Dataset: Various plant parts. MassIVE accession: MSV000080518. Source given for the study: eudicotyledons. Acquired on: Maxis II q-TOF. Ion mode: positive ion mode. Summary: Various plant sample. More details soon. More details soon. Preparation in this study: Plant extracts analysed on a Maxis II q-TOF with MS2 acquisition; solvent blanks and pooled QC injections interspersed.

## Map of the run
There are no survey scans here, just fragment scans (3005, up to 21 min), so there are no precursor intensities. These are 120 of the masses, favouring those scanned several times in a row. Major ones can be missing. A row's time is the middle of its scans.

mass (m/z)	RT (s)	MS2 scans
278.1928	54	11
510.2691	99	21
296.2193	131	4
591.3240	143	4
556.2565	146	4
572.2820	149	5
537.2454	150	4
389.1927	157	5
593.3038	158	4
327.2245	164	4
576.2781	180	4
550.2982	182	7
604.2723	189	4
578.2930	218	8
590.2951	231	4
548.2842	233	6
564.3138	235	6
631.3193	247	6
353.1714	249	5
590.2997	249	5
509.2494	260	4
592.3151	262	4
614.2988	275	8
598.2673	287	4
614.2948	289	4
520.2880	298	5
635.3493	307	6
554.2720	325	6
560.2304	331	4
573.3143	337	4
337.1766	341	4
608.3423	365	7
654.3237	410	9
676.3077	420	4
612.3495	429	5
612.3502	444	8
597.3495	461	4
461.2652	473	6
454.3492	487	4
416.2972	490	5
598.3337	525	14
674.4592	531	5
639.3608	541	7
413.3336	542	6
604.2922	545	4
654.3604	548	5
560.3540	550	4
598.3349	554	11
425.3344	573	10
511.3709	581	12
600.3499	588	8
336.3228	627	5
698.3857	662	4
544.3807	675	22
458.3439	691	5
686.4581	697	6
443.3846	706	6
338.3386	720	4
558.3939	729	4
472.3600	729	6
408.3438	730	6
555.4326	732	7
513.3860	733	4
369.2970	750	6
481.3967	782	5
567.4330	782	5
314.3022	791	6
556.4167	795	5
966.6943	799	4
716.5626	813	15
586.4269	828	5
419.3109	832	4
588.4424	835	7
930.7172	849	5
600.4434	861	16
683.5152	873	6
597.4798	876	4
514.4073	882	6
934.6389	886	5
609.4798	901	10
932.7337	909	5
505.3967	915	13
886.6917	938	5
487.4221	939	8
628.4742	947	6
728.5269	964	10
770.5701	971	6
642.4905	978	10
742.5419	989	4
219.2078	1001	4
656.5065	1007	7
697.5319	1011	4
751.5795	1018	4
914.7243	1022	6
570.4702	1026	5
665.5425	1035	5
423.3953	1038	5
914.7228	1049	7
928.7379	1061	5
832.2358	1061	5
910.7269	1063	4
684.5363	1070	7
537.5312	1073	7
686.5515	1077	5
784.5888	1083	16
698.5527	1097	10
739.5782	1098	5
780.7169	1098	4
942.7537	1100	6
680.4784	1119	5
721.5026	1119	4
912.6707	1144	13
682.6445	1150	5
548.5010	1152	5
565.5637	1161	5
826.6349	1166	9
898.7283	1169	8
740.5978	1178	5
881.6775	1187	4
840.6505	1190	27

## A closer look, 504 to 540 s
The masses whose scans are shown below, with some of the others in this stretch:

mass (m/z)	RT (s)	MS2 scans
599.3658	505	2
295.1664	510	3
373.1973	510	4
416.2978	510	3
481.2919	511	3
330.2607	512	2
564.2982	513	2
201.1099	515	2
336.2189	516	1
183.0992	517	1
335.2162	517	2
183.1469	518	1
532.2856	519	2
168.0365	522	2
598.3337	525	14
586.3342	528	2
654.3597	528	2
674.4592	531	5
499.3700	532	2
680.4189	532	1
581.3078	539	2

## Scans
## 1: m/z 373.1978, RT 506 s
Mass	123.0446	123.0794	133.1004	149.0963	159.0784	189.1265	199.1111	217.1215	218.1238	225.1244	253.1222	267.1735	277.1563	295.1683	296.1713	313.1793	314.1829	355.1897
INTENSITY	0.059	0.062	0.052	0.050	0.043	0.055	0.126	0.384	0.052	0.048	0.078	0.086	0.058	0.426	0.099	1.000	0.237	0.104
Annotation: Tentative composition C22H29O5+. Confidence 0.55.
Annotated peaks: m/z 123.0446 C7H7O2+ | m/z 123.0794 C8H11O+ | m/z 133.1004 C10H13+ | m/z 149.0963 C10H13O+ | m/z 159.0784 C11H11O+ | m/z 189.1265 C13H17O+ loss of C9H12O4 | m/z 199.1111 C14H15O+ loss of C8H14O4 | m/z 217.1215 C14H17O2+ loss of C8H12O3 | m/z 225.1244 C16H17O+ loss of C6H12O4 | m/z 253.1222 C17H17O2+ loss of C5H12O3 | m/z 267.1735 C19H23O+ loss of C3H6O4 | m/z 277.1563 C20H21O+ | m/z 295.1683 C20H23O2+ loss of C2H6O3 | m/z 313.1793 C20H25O3+ loss of C2H4O2 | m/z 355.1897 C22H27O4+ loss of H2O

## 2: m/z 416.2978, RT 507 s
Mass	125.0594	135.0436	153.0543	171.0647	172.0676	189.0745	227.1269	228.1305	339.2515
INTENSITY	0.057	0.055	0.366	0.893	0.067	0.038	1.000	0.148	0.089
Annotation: The ion is C22H42NO6+. Confidence 0.94.
Annotated peaks: m/z 125.0594 C7H9O2+ | m/z 135.0436 C8H7O2+ | m/z 153.0543 C8H9O3+ | m/z 171.0647 C8H11O4+ | m/z 227.1269 C12H19O4+ loss of C10H23NO2 | m/z 339.2515 C20H35O4+ loss of C2H7NO2

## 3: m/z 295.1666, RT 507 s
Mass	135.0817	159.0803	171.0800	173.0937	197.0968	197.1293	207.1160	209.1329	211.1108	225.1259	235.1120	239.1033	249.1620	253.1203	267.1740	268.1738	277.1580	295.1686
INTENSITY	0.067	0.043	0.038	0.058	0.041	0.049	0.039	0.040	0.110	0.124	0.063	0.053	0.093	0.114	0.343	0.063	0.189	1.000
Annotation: Tentative composition C20H23O2+. This scan alone may not settle the call. Confidence 0.73.
Annotated peaks: m/z 135.0817 C9H11O+ loss of C11H12O | m/z 159.0803 C11H11O+ loss of C9H12O | m/z 171.0800 C12H11O+ loss of C8H12O | m/z 173.0937 C12H13O+ loss of C8H10O | m/z 197.0968 C14H13O+ loss of C6H10O | m/z 207.1160 C16H15+ loss of C4H8O2 | m/z 209.1329 C16H17+ loss of C4H6O2 | m/z 211.1108 C15H15O+ loss of C5H8O | m/z 225.1259 C16H17O+ loss of C4H6O | m/z 235.1120 C17H15O+ loss of C3H8O | m/z 239.1033 C16H15O2+ loss of C4H8 | m/z 249.1620 C19H21+ loss of CH2O2 | m/z 253.1203 C17H17O2+ loss of C3H6 | m/z 267.1740 C19H23O+ loss of CO | m/z 277.1580 C20H21O+ loss of H2O | m/z 295.1686 C20H23O2+ precursor

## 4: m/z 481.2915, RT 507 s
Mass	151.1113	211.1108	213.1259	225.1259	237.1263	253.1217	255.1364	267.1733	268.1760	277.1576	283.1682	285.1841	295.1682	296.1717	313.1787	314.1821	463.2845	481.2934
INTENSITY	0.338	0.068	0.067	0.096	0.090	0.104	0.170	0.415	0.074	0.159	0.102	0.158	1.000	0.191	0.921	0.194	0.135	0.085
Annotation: Ranked ion formulas (unconfirmed): C23H46O8P+ 0.75. The first would be C23H45O8P as [M+H]+. Under C23H46O8P+: fragments: 463.2845 C23H44O7P+, 313.1787 C13H30O6P+, 295.1682 C13H28O5P+, 285.1841 C12H30O5P+, 283.1682 C12H28O5P+, 277.1576 C13H26O4P+, 267.1733 C12H28O4P+, 151.1113 C10H15O+.

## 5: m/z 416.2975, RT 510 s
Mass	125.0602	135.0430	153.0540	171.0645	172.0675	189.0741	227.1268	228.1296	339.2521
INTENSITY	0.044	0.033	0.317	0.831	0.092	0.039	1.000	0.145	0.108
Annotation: The ion is C22H42NO6+. This scan alone may not settle the call. Confidence 0.92.
Annotated peaks: m/z 125.0602 C7H9O2+ | m/z 153.0540 C8H9O3+ | m/z 171.0645 C8H11O4+ | m/z 227.1268 C12H19O4+ loss of C10H23NO2 | m/z 339.2521 C20H35O4+ loss of C2H7NO2

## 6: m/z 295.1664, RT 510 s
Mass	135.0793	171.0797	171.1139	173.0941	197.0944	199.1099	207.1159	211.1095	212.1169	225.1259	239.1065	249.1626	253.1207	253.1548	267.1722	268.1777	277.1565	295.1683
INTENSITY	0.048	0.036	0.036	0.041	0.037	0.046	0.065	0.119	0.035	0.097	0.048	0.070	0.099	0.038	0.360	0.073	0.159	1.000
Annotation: Tentative composition C20H23O2+. Confidence 0.73.
Annotated peaks: m/z 135.0793 C9H11O+ loss of C11H12O | m/z 171.0797 C12H11O+ loss of C8H12O | m/z 173.0941 C12H13O+ loss of C8H10O | m/z 197.0944 C14H13O+ loss of C6H10O | m/z 199.1099 C14H15O+ loss of C6H8O | m/z 207.1159 C16H15+ loss of C4H8O2 | m/z 211.1095 C15H15O+ loss of C5H8O | m/z 225.1259 C16H17O+ loss of C4H6O | m/z 239.1065 C16H15O2+ loss of C4H8 | m/z 249.1626 C19H21+ loss of CH2O2 | m/z 253.1207 C17H17O2+ loss of C3H6 | m/z 267.1722 C19H23O+ loss of CO | m/z 277.1565 C20H21O+ loss of H2O | m/z 295.1683 C20H23O2+ precursor

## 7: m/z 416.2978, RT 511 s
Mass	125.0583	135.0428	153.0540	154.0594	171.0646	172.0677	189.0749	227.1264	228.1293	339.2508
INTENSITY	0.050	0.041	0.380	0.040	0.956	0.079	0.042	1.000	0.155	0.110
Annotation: The ion is C22H42NO6+. Confidence 0.94.
Annotated peaks: m/z 125.0583 C7H9O2+ | m/z 135.0428 C8H7O2+ | m/z 153.0540 C8H9O3+ | m/z 171.0646 C8H11O4+ | m/z 189.0749 C8H13O5+ | m/z 227.1264 C12H19O4+ loss of C10H23NO2 | m/z 339.2508 C20H35O4+ loss of C2H7NO2

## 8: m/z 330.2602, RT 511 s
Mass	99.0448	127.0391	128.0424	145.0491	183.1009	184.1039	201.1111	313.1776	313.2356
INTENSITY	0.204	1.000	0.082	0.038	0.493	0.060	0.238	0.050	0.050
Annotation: Ion C18H36NO4+, likely [M+NH4]+ of C18H32O4; structure open. Confidence 0.94.
Annotated peaks: m/z 99.0448 C5H7O2+ | m/z 127.0391 C6H7O3+ | m/z 201.1111 C10H17O4+ loss of C8H19N | m/z 313.2356 C18H33O4+ loss of NH3

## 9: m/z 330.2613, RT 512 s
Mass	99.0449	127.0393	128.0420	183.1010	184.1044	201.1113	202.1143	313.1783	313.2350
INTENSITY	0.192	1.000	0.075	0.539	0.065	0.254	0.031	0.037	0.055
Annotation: Ion C18H36NO4+, likely [M+NH4]+ of C18H32O4; structure open. Confidence 0.94.
Annotated peaks: m/z 99.0449 C5H7O2+ | m/z 127.0393 C6H7O3+ | m/z 201.1113 C10H17O4+ loss of C8H19N | m/z 313.2350 C18H33O4+ loss of NH3

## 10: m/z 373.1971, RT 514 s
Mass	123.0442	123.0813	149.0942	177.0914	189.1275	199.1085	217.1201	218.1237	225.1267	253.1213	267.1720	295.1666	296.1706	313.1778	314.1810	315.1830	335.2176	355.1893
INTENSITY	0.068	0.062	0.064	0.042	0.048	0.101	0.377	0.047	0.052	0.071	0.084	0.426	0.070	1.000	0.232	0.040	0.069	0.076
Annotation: Tentative composition C22H29O5+. Confidence 0.55.
Annotated peaks: m/z 123.0442 C7H7O2+ | m/z 123.0813 C8H11O+ | m/z 149.0942 C10H13O+ | m/z 177.0914 C11H13O2+ loss of C11H16O3 | m/z 189.1275 C13H17O+ loss of C9H12O4 | m/z 217.1201 C14H17O2+ loss of C8H12O3 | m/z 225.1267 C16H17O+ loss of C6H12O4 | m/z 253.1213 C17H17O2+ loss of C5H12O3 | m/z 267.1720 C19H23O+ loss of C3H6O4 | m/z 295.1666 C20H23O2+ loss of C2H6O3 | m/z 313.1778 C20H25O3+ loss of C2H4O2 | m/z 355.1893 C22H27O4+ loss of H2O

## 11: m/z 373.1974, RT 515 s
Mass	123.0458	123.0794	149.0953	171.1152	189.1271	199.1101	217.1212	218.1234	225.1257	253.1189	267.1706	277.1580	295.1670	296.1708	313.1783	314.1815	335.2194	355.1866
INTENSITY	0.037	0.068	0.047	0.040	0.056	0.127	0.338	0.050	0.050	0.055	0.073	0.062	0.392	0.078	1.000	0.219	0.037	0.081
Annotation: Tentative composition C22H29O5+. Confidence 0.55.
Annotated peaks: m/z 123.0794 C8H11O+ | m/z 149.0953 C10H13O+ | m/z 189.1271 C13H17O+ loss of C9H12O4 | m/z 199.1101 C14H15O+ loss of C8H14O4 | m/z 217.1212 C14H17O2+ loss of C8H12O3 | m/z 225.1257 C16H17O+ loss of C6H12O4 | m/z 253.1189 C17H17O2+ loss of C5H12O3 | m/z 267.1706 C19H23O+ loss of C3H6O4 | m/z 277.1580 C20H21O+ | m/z 295.1670 C20H23O2+ loss of C2H6O3 | m/z 313.1783 C20H25O3+ loss of C2H4O2 | m/z 355.1866 C22H27O4+ loss of H2O

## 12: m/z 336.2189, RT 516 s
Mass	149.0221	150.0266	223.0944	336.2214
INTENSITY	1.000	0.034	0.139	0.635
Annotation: Tentative composition C19H30NO4+. Confidence 0.73.
Annotated peaks: m/z 149.0221 C8H5O3+ loss of C11H25NO | m/z 223.0944 C12H15O4+ loss of C7H15N

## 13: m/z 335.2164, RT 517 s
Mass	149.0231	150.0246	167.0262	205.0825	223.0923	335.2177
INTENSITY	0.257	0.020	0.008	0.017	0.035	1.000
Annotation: Tentative composition C18H32NaO4+. This ion alone may not settle the call.

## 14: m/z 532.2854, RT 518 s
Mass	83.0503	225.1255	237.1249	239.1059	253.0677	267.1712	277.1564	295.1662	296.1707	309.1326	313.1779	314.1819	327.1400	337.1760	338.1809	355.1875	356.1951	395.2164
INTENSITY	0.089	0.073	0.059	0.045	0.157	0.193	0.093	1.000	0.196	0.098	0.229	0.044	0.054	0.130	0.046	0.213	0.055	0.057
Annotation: Ion C29H42NO8+, likely [M+NH4]+ of C29H38O8; structure open. Confidence 0.91.
Annotated peaks: m/z 83.0503 C5H7O+ | m/z 225.1255 C16H17O+ | m/z 237.1249 C17H17O+ | m/z 239.1059 C16H15O2+ | m/z 253.0677 C12H13O6+ | m/z 267.1712 C19H23O+ | m/z 277.1564 C20H21O+ | m/z 295.1662 C20H23O2+ | m/z 309.1326 C16H21O6+ | m/z 313.1779 C20H25O3+ | m/z 327.1400 C16H23O7+ | m/z 337.1760 C22H25O3+ loss of C7H17NO5 | m/z 355.1875 C22H27O4+ loss of C7H15NO4 | m/z 395.2164 C25H31O4+ loss of C4H11NO4

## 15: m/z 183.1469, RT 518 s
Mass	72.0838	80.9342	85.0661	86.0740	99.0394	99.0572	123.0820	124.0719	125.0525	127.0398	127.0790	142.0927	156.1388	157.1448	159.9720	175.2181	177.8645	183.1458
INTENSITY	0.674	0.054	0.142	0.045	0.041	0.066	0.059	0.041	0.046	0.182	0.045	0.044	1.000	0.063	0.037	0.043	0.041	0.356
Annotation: Ion C10H19N2O+, likely [M+H]+ of C10H18N2O; structure open. Confidence 0.94.
Annotated peaks: m/z 85.0661 C5H9O+ loss of C5H10N2 | m/z 123.0820 C8H11O+ loss of C2H8N2 | m/z 156.1388 C9H18NO+ loss of HCN
Ranked candidates: N-(1-cyano-2-methylpropyl)-3-methylbutanamide, CC(C)CC(=O)NC(C#N)C(C)C as [M+H]+ 0.08 | Valrocemide, CCCC(CCC)C(=O)NCC(N)=O as [M+H-H2O]+ 0.04 | N-(1-cyano-2-methylpropyl)-2,2-dimethylpropanamide, CC(C)C(C#N)NC(=O)C(C)(C)C as [M+H]+ 0.04 | none of these 0.84

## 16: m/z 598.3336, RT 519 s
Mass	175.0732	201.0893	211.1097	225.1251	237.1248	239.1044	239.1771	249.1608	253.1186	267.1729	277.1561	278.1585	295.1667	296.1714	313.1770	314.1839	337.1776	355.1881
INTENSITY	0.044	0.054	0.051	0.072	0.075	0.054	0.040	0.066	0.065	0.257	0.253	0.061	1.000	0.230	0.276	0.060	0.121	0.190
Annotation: Tentative composition C34H48NO8+. Confidence 0.59.
Annotated peaks: m/z 175.0732 C11H11O2+ | m/z 201.0893 C13H13O2+ | m/z 211.1097 C15H15O+ | m/z 225.1251 C16H17O+ | m/z 237.1248 C17H17O+ | m/z 239.1044 C16H15O2+ | m/z 249.1608 C19H21+ | m/z 267.1729 C19H23O+ | m/z 277.1561 C20H21O+ | m/z 295.1667 C20H23O2+ | m/z 313.1770 C20H25O3+ | m/z 314.1839 C12H28NO8+ | m/z 337.1776 C22H25O3+ | m/z 355.1881 C22H27O4+

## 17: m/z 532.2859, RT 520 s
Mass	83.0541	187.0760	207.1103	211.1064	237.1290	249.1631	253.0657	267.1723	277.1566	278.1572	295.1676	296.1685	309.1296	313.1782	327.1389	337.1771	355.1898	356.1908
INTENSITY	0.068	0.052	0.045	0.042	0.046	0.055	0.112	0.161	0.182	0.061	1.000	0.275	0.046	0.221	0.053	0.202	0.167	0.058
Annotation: Ion C29H42NO8+, likely [M+NH4]+ of C29H38O8; structure open. This scan alone may not settle the call. Confidence 0.87.
Annotated peaks: m/z 187.0760 C12H11O2+ | m/z 237.1290 C17H17O+ | m/z 249.1631 C19H21+ | m/z 267.1723 C19H23O+ | m/z 277.1566 C20H21O+ | m/z 295.1676 C20H23O2+ | m/z 309.1296 C16H21O6+ | m/z 313.1782 C20H25O3+ | m/z 337.1771 C22H25O3+ loss of C7H17NO5 | m/z 355.1898 C22H27O4+ loss of C7H15NO4

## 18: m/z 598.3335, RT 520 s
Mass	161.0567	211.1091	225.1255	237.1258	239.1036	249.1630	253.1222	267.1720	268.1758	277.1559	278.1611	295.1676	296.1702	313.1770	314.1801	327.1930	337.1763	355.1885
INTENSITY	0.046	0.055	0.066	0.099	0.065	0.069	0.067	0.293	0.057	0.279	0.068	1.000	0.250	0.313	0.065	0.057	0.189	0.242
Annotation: Tentative composition C34H48NO8+. Confidence 0.59.
Annotated peaks: m/z 211.1091 C15H15O+ | m/z 225.1255 C16H17O+ | m/z 237.1258 C17H17O+ | m/z 239.1036 C16H15O2+ | m/z 249.1630 C19H21+ | m/z 253.1222 C17H17O2+ | m/z 267.1720 C19H23O+ | m/z 277.1559 C20H21O+ | m/z 295.1676 C20H23O2+ | m/z 313.1770 C20H25O3+ | m/z 327.1930 C21H27O3+ | m/z 337.1763 C22H25O3+ | m/z 355.1885 C22H27O4+

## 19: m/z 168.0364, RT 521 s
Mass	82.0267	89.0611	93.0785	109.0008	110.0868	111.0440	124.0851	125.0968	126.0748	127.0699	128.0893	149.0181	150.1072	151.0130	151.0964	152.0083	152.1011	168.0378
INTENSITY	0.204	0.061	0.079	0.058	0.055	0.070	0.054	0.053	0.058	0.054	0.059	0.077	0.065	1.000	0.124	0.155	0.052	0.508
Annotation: Ranked ion formulas (unconfirmed): C4H7N3NaO3+ 0.10.

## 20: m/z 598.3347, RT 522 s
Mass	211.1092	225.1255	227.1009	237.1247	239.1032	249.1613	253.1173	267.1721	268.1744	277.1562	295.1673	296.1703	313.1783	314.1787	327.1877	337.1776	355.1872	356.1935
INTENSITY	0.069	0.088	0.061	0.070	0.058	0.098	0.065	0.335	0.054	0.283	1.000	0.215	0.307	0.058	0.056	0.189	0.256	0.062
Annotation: Tentative composition C34H48NO8+. Confidence 0.59.
Annotated peaks: m/z 211.1092 C15H15O+ | m/z 225.1255 C16H17O+ | m/z 237.1247 C17H17O+ | m/z 249.1613 C19H21+ | m/z 267.1721 C19H23O+ | m/z 277.1562 C20H21O+ | m/z 295.1673 C20H23O2+ | m/z 313.1783 C20H25O3+ | m/z 337.1776 C22H25O3+ | m/z 355.1872 C22H27O4+

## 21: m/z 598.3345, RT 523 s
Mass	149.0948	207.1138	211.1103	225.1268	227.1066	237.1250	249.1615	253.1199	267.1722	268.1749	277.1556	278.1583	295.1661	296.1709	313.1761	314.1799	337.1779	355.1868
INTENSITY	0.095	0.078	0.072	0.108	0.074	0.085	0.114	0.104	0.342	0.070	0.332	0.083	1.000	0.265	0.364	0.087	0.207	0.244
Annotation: Ion C34H48NO8+, likely [M+NH4]+ of C34H44O8; structure open. Confidence 0.99. Likely class: Prenol lipids.
Annotated peaks: m/z 149.0948 C10H13O+ | m/z 211.1103 C15H15O+ | m/z 225.1268 C16H17O+ | m/z 227.1066 C15H15O2+ | m/z 237.1250 C17H17O+ | m/z 249.1615 C19H21+ | m/z 253.1199 C17H17O2+ | m/z 267.1722 C19H23O+ | m/z 277.1556 C20H21O+ | m/z 295.1661 C20H23O2+ | m/z 313.1761 C20H25O3+ | m/z 337.1779 C22H25O3+ | m/z 355.1868 C22H27O4+

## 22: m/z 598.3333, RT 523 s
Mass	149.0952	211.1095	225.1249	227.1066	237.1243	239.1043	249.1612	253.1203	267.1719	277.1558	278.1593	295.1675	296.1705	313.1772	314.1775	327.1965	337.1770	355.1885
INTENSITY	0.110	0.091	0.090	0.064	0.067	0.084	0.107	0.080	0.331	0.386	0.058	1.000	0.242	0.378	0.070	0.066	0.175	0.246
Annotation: Ion C34H48NO8+, likely [M+NH4]+ of C34H44O8; structure open. Confidence 0.98.
Annotated peaks: m/z 149.0952 C10H13O+ | m/z 211.1095 C15H15O+ | m/z 225.1249 C16H17O+ | m/z 227.1066 C15H15O2+ | m/z 237.1243 C17H17O+ | m/z 239.1043 C16H15O2+ | m/z 249.1612 C19H21+ | m/z 253.1203 C17H17O2+ | m/z 267.1719 C19H23O+ | m/z 277.1558 C20H21O+ | m/z 295.1675 C20H23O2+ | m/z 313.1772 C20H25O3+ | m/z 327.1965 C21H27O3+ | m/z 337.1770 C22H25O3+ | m/z 355.1885 C22H27O4+

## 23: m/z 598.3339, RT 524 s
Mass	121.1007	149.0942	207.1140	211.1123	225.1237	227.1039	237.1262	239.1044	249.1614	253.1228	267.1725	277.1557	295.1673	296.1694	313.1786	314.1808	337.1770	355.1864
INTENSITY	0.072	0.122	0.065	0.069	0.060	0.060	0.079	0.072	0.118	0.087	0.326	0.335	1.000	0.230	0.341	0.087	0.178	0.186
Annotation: Tentative composition C34H48NO8+. Confidence 0.59.
Annotated peaks: m/z 121.1007 C9H13+ | m/z 149.0942 C10H13O+ | m/z 207.1140 C16H15+ | m/z 211.1123 C15H15O+ | m/z 227.1039 C15H15O2+ | m/z 237.1262 C17H17O+ | m/z 239.1044 C16H15O2+ | m/z 249.1614 C19H21+ | m/z 253.1228 C17H17O2+ | m/z 267.1725 C19H23O+ | m/z 277.1557 C20H21O+ | m/z 295.1673 C20H23O2+ | m/z 313.1786 C20H25O3+ | m/z 337.1770 C22H25O3+ | m/z 355.1864 C22H27O4+

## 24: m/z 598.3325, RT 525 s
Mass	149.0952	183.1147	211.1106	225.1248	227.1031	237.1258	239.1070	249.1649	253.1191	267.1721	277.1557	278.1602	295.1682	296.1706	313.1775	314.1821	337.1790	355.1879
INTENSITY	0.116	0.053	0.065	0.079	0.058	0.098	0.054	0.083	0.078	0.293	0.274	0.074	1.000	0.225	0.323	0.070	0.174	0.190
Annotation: Tentative composition C34H48NO8+. Confidence 0.59.
Annotated peaks: m/z 149.0952 C10H13O+ | m/z 183.1147 C14H15+ | m/z 211.1106 C15H15O+ | m/z 225.1248 C16H17O+ | m/z 237.1258 C17H17O+ | m/z 239.1070 C16H15O2+ | m/z 249.1649 C19H21+ | m/z 253.1191 C17H17O2+ | m/z 267.1721 C19H23O+ | m/z 277.1557 C20H21O+ | m/z 295.1682 C20H23O2+ | m/z 313.1775 C20H25O3+ | m/z 337.1790 C22H25O3+ | m/z 355.1879 C22H27O4+

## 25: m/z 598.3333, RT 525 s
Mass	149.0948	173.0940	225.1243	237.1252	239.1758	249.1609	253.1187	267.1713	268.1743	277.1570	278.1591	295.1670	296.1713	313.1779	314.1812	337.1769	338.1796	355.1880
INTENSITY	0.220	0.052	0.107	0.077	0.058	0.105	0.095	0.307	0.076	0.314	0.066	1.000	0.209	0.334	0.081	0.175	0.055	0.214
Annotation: Tentative composition C34H48NO8+. Confidence 0.59.
Annotated peaks: m/z 149.0948 C10H13O+ | m/z 173.0940 C12H13O+ | m/z 225.1243 C16H17O+ | m/z 237.1252 C17H17O+ | m/z 249.1609 C19H21+ | m/z 267.1713 C19H23O+ | m/z 277.1570 C20H21O+ | m/z 295.1670 C20H23O2+ | m/z 313.1779 C20H25O3+ | m/z 337.1769 C22H25O3+ | m/z 355.1880 C22H27O4+

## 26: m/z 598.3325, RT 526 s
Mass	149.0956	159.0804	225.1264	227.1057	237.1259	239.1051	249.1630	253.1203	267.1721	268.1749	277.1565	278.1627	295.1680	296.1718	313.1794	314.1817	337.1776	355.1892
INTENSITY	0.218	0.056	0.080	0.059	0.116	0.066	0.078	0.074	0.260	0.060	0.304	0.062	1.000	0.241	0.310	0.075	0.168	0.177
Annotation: Ion C34H48NO8+, likely [M+NH4]+ of C34H44O8; structure open. Confidence 0.98. Likely class: Prenol lipids.
Annotated peaks: m/z 149.0956 C10H13O+ | m/z 159.0804 C11H11O+ | m/z 225.1264 C16H17O+ | m/z 227.1057 C15H15O2+ | m/z 237.1259 C17H17O+ | m/z 239.1051 C16H15O2+ | m/z 249.1630 C19H21+ | m/z 253.1203 C17H17O2+ | m/z 267.1721 C19H23O+ | m/z 277.1565 C20H21O+ | m/z 295.1680 C20H23O2+ | m/z 313.1794 C20H25O3+ | m/z 337.1776 C22H25O3+ | m/z 355.1892 C22H27O4+

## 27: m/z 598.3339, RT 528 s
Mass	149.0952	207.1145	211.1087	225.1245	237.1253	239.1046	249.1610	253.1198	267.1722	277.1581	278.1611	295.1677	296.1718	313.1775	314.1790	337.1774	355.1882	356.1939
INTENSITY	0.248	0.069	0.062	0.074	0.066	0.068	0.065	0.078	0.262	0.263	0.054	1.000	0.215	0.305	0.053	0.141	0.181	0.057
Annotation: Tentative composition C34H48NO8+. Confidence 0.59.
Annotated peaks: m/z 149.0952 C10H13O+ | m/z 207.1145 C16H15+ | m/z 225.1245 C16H17O+ | m/z 237.1253 C17H17O+ | m/z 239.1046 C16H15O2+ | m/z 249.1610 C19H21+ | m/z 253.1198 C17H17O2+ | m/z 267.1722 C19H23O+ | m/z 277.1581 C20H21O+ | m/z 295.1677 C20H23O2+ | m/z 313.1775 C20H25O3+ | m/z 337.1774 C22H25O3+ | m/z 355.1882 C22H27O4+

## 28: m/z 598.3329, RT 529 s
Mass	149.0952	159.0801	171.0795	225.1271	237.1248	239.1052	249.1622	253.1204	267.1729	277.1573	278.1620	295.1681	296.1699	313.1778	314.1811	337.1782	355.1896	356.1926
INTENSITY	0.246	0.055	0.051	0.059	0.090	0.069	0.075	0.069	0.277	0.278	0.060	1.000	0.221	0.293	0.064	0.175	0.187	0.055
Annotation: Tentative composition C34H48NO8+. Confidence 0.59.
Annotated peaks: m/z 149.0952 C10H13O+ | m/z 159.0801 C11H11O+ | m/z 171.0795 C12H11O+ | m/z 225.1271 C16H17O+ | m/z 237.1248 C17H17O+ | m/z 239.1052 C16H15O2+ | m/z 249.1622 C19H21+ | m/z 253.1204 C17H17O2+ | m/z 267.1729 C19H23O+ | m/z 277.1573 C20H21O+ | m/z 295.1681 C20H23O2+ | m/z 313.1778 C20H25O3+ | m/z 337.1782 C22H25O3+ | m/z 355.1896 C22H27O4+

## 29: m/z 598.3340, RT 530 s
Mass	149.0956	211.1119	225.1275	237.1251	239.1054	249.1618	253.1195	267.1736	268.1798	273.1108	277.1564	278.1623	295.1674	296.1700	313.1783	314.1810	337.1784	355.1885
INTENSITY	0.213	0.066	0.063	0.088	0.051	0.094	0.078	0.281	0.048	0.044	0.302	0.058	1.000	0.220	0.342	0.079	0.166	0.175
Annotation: Tentative composition C34H48NO8+. Confidence 0.59.
Annotated peaks: m/z 149.0956 C10H13O+ | m/z 211.1119 C15H15O+ | m/z 225.1275 C16H17O+ | m/z 237.1251 C17H17O+ | m/z 239.1054 C16H15O2+ | m/z 249.1618 C19H21+ | m/z 253.1195 C17H17O2+ | m/z 267.1736 C19H23O+ | m/z 273.1108 C16H17O4+ | m/z 277.1564 C20H21O+ | m/z 295.1674 C20H23O2+ | m/z 313.1783 C20H25O3+ | m/z 337.1784 C22H25O3+ | m/z 355.1885 C22H27O4+

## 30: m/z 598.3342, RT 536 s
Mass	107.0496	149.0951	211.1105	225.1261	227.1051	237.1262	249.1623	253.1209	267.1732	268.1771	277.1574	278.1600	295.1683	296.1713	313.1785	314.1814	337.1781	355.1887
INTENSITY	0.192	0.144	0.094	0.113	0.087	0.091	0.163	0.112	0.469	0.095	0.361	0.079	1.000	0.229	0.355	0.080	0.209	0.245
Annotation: Ion C34H48NO8+, likely [M+NH4]+ of C34H44O8; structure open. Confidence 0.99.
Annotated peaks: m/z 107.0496 C7H7O+ | m/z 149.0951 C10H13O+ | m/z 211.1105 C15H15O+ | m/z 225.1261 C16H17O+ | m/z 227.1051 C15H15O2+ | m/z 237.1262 C17H17O+ | m/z 249.1623 C19H21+ | m/z 253.1209 C17H17O2+ | m/z 267.1732 C19H23O+ | m/z 277.1574 C20H21O+ | m/z 295.1683 C20H23O2+ | m/z 313.1785 C20H25O3+ | m/z 337.1781 C22H25O3+ | m/z 355.1887 C22H27O4+

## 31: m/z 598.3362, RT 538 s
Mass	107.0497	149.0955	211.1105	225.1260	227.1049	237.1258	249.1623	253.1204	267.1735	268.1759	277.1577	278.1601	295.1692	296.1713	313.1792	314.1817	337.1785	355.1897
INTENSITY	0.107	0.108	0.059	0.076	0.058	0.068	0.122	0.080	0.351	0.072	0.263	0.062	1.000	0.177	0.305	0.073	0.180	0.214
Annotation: Ion C34H48NO8+, likely [M+NH4]+ of C34H44O8; structure open. Confidence 0.99. Likely class: Prenol lipids.
Annotated peaks: m/z 107.0497 C7H7O+ | m/z 149.0955 C10H13O+ | m/z 211.1105 C15H15O+ | m/z 225.1260 C16H17O+ | m/z 227.1049 C15H15O2+ | m/z 237.1258 C17H17O+ | m/z 249.1623 C19H21+ | m/z 253.1204 C17H17O2+ | m/z 267.1735 C19H23O+ | m/z 277.1577 C20H21O+ | m/z 295.1692 C20H23O2+ | m/z 313.1792 C20H25O3+ | m/z 337.1785 C22H25O3+ | m/z 355.1897 C22H27O4+

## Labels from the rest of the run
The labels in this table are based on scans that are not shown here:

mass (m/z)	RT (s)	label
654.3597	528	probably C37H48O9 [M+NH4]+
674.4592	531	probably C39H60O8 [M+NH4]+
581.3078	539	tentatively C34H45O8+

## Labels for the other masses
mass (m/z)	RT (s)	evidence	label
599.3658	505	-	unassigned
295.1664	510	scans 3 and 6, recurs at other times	tentatively C20H23O2+ (perhaps background, or a peak's tail)
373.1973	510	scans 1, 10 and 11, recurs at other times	tentatively C22H29O5+ (perhaps background, or a peak's tail)
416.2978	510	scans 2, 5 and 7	C22H42NO6+
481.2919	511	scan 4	unassigned
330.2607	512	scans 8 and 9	probably C18H32O4 [M+NH4]+
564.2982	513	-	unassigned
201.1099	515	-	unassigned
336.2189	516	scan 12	tentatively C19H30NO4+
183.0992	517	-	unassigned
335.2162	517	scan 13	tentatively C18H32NaO4+
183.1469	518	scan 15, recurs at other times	probably C10H18N2O [M+H]+ (perhaps background, or a peak's tail)
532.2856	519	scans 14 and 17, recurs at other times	probably C29H38O8 [M+NH4]+ (perhaps background, or a peak's tail)
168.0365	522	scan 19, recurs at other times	unassigned (perhaps background, or a peak's tail)
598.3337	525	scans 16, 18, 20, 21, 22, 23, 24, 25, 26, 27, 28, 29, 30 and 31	probably C34H44O8 [M+NH4]+
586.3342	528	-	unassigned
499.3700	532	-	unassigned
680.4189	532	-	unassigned